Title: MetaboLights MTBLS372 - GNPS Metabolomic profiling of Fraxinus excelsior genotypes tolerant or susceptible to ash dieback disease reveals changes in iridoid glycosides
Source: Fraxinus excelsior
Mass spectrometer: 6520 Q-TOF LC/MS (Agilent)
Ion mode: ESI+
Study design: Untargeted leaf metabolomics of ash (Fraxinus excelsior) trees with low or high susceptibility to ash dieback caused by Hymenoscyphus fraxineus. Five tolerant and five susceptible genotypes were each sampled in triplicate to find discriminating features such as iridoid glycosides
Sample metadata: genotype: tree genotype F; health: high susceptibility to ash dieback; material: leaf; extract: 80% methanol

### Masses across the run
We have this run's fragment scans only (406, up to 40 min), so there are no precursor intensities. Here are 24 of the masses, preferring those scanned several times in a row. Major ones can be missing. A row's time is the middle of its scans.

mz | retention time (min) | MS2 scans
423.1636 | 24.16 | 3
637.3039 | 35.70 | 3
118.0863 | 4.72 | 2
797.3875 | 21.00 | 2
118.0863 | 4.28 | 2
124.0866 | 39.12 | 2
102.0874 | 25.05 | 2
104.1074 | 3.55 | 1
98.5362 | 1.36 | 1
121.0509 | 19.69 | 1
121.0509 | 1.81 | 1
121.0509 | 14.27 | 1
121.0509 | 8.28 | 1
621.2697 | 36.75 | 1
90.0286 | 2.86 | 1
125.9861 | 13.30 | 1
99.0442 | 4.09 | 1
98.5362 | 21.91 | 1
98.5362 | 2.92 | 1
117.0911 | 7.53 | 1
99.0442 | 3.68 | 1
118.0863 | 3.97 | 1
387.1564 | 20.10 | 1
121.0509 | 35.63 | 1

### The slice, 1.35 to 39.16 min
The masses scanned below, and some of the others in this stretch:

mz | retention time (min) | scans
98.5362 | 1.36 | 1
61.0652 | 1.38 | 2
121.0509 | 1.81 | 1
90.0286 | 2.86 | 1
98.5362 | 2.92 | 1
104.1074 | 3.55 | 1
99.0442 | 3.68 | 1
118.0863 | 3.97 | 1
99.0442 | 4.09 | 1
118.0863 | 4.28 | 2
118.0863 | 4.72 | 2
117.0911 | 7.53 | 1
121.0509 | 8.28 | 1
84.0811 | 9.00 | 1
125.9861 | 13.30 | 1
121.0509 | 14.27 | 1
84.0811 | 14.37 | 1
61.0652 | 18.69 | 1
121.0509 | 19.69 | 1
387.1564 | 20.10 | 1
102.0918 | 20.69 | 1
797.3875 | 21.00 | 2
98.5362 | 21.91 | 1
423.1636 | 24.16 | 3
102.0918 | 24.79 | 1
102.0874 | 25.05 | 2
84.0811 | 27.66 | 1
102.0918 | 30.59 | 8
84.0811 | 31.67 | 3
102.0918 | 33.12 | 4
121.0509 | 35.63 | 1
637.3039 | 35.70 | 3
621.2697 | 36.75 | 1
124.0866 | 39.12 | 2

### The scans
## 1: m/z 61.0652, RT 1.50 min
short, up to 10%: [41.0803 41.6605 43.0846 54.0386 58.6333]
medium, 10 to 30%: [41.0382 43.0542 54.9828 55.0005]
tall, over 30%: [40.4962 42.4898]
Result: Tentative composition C3H9O+. Some main peaks are unassigned, so the spectrum may be mixed.

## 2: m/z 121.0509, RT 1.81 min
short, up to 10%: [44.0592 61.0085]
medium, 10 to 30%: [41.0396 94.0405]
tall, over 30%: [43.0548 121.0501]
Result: Tentative composition C5H5N4+. This spectrum alone may not be enough to confirm it.

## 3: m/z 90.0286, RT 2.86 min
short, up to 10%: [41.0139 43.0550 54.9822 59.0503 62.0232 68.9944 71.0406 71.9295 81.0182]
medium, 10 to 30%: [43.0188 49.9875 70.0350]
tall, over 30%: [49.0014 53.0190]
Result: Unknown.

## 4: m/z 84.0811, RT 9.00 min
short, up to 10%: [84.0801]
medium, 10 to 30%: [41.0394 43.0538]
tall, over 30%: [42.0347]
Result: Likely formula C5H9N ([M+H]+, ion C5H10N+). Confidence 0.88. Class: Organonitrogen compounds.
Candidates for C5H9N [M+H]+, with the chance of each: Isovaleronitrile, CC(C)CC#N, p=0.16; something else, p=0.84
Peak assignments: 41.0394 = C3H5+ (C2H5N lost); 42.0347 = C2H4N+ (C3H6 lost); 43.0538 = C3H7+ (C2H3N lost); 84.0801 = precursor

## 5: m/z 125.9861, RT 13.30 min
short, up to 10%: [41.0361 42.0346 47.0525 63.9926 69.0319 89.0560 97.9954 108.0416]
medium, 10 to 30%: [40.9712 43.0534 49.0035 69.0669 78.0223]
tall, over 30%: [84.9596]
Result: Unknown.

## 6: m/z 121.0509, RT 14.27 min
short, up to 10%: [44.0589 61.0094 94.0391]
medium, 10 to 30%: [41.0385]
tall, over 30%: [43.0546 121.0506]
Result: Tentative composition C5H5N4+. This spectrum alone may not be enough to confirm it.

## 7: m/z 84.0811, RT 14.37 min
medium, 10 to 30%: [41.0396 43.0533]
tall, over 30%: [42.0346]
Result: Likely formula C5H9N ([M+H]+, ion C5H10N+). Confidence 0.88. Class: Organonitrogen compounds.
Candidates for C5H9N [M+H]+, with the chance of each: Isovaleronitrile, CC(C)CC#N, p=0.16; something else, p=0.84
Peak assignments: 42.0346 = C2H4N+ (C3H6 lost); 43.0533 = C3H7+ (C2H3N lost)

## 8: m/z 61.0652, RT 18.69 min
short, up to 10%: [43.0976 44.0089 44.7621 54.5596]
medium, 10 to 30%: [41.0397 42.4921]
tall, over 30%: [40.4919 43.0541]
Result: Tentative composition C3H9O+. A better scan would help confirm this. Confidence 0.77.
Candidates for C3H8O [M+H]+, with the chance of each: Methoxyethane, CCOC, p=0.22; propan-2-ol, CC(C)O, p=0.06; something else, p=0.72
Peak assignments: 43.0541 = C3H7+ (H2O lost)

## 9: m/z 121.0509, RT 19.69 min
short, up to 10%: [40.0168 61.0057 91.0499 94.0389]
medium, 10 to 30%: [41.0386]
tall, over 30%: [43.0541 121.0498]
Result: Tentative composition C5H5N4+. This spectrum alone may not be enough to confirm it.

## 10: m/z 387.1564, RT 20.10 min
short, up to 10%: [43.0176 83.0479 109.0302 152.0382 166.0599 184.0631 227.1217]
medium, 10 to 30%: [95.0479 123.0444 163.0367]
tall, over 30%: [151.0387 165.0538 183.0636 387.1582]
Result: Low-mass fragments fit 123.0444 C7H7O2+, 43.0176 C2H3O+.

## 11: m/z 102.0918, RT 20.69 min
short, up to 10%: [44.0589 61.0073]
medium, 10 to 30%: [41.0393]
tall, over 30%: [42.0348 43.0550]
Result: Tentative composition C5H12NO+. Confidence 0.87.
Peak assignments: 41.0393 = C3H5+ (C2H7NO lost); 42.0348 = C2H4N+ (C3H8O lost); 43.0550 = C3H7+ (C2H5NO lost)

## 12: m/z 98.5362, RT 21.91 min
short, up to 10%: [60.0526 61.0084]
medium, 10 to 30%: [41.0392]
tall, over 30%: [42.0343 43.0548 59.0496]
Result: Not annotated.

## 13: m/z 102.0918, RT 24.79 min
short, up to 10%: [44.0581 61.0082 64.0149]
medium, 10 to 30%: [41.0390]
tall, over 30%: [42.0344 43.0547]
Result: Tentative composition C5H12NO+. Confidence 0.87.
Peak assignments: 41.0390 = C3H5+ (C2H7NO lost); 42.0344 = C2H4N+ (C3H8O lost); 43.0547 = C3H7+ (C2H5NO lost)

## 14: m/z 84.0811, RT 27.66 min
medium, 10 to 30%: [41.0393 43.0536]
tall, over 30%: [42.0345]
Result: Likely formula C5H9N ([M+H]+, ion C5H10N+). Confidence 0.88. Class: Organonitrogen compounds.
Candidates for C5H9N [M+H]+, with the chance of each: Isovaleronitrile, CC(C)CC#N, p=0.16; something else, p=0.84
Peak assignments: 41.0393 = C3H5+ (C2H5N lost); 42.0345 = C2H4N+ (C3H6 lost); 43.0536 = C3H7+ (C2H3N lost)

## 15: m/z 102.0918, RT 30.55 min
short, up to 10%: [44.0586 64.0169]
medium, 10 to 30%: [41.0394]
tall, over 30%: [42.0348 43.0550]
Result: Tentative composition C5H12NO+. Confidence 0.87.
Peak assignments: 41.0394 = C3H5+ (C2H7NO lost); 42.0348 = C2H4N+ (C3H8O lost); 43.0550 = C3H7+ (C2H5NO lost)

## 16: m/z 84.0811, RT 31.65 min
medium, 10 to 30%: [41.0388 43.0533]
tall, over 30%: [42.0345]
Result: Likely formula C5H9N ([M+H]+, ion C5H10N+). Confidence 0.88. Class: Organonitrogen compounds.
Candidates for C5H9N [M+H]+, with the chance of each: Isovaleronitrile, CC(C)CC#N, p=0.16; something else, p=0.84
Peak assignments: 41.0388 = C3H5+ (C2H5N lost); 42.0345 = C2H4N+ (C3H6 lost); 43.0533 = C3H7+ (C2H3N lost)

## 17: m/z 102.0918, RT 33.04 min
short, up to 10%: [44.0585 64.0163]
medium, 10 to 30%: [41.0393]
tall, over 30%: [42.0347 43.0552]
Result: Tentative composition C5H12NO+. Confidence 0.87.
Peak assignments: 41.0393 = C3H5+ (C2H7NO lost); 42.0347 = C2H4N+ (C3H8O lost); 43.0552 = C3H7+ (C2H5NO lost)

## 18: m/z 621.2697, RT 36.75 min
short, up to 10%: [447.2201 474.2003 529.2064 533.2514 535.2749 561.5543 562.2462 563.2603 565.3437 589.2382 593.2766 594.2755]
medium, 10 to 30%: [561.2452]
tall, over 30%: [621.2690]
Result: Likely formula C36H36N4O6 ([M+H]+, ion C36H37N4O6+). Confidence 0.78. Class: Tetrapyrroles and derivatives.
Peak assignments: 533.2514 = C33H33N4O3+ (C3H4O3 lost); 561.2452 = C34H33N4O4+ (C2H4O2 lost); 563.2603 = C34H35N4O4+ (C2H2O2 lost); 589.2382 = C35H33N4O5+ (CH4O lost); 593.2766 = C35H37N4O5+ (CO lost); 621.2690 = precursor

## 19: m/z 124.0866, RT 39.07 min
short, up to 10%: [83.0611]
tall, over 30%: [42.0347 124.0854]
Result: Likely formula C6H9N3 ([M+H]+, ion C6H10N3+). Confidence 0.86.
Candidates for C6H9N3 [M+H]+, with the chance of each: 2,4,6-trimethyl-1,3,5-triazine, Cc1nc(C)nc(C)n1, p=0.16; something else, p=0.84
Peak assignments: 42.0347 = C2H4N+ (C4H6N2 lost); 83.0611 = C4H7N2+ (C2H3N lost); 124.0854 = precursor

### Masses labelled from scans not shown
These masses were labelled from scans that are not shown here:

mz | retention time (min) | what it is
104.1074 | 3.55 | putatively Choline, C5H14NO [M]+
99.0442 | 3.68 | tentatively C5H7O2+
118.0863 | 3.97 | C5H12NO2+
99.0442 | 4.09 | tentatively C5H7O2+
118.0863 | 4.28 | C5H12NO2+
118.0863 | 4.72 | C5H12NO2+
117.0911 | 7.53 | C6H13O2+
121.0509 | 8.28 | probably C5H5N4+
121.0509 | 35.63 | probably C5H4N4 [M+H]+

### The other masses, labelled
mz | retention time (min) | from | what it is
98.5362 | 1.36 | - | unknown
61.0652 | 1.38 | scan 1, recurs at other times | tentatively C3H9O+ (the spectrum may be mixed) (perhaps background, or a peak's tail)
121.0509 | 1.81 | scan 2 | tentatively C5H5N4+
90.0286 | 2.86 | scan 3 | unknown
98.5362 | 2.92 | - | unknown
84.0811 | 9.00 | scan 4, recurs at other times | probably C5H9N [M+H]+ (perhaps background, or a peak's tail)
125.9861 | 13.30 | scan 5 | unknown
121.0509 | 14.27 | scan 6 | tentatively C5H5N4+
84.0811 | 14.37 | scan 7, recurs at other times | probably C5H9N [M+H]+ (perhaps background, or a peak's tail)
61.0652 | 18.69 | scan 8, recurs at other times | tentatively C3H9O+ (perhaps background, or a peak's tail)
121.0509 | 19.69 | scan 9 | tentatively C5H5N4+
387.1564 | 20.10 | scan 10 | unknown
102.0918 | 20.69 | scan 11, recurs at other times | tentatively C5H12NO+ (perhaps background, or a peak's tail)
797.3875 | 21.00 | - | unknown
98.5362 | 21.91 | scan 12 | unknown
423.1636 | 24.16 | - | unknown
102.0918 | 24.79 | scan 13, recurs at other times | tentatively C5H12NO+ (perhaps background, or a peak's tail)
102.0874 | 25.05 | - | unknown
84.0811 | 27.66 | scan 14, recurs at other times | probably C5H9N [M+H]+ (perhaps background, or a peak's tail)
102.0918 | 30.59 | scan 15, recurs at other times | tentatively C5H12NO+ (perhaps background, or a peak's tail)
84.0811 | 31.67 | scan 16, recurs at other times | probably C5H9N [M+H]+ (perhaps background, or a peak's tail)
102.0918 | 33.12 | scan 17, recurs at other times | tentatively C5H12NO+ (perhaps background, or a peak's tail)
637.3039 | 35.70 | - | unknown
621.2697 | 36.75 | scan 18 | probably C36H36N4O6 [M+H]+
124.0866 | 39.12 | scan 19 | probably C6H9N3 [M+H]+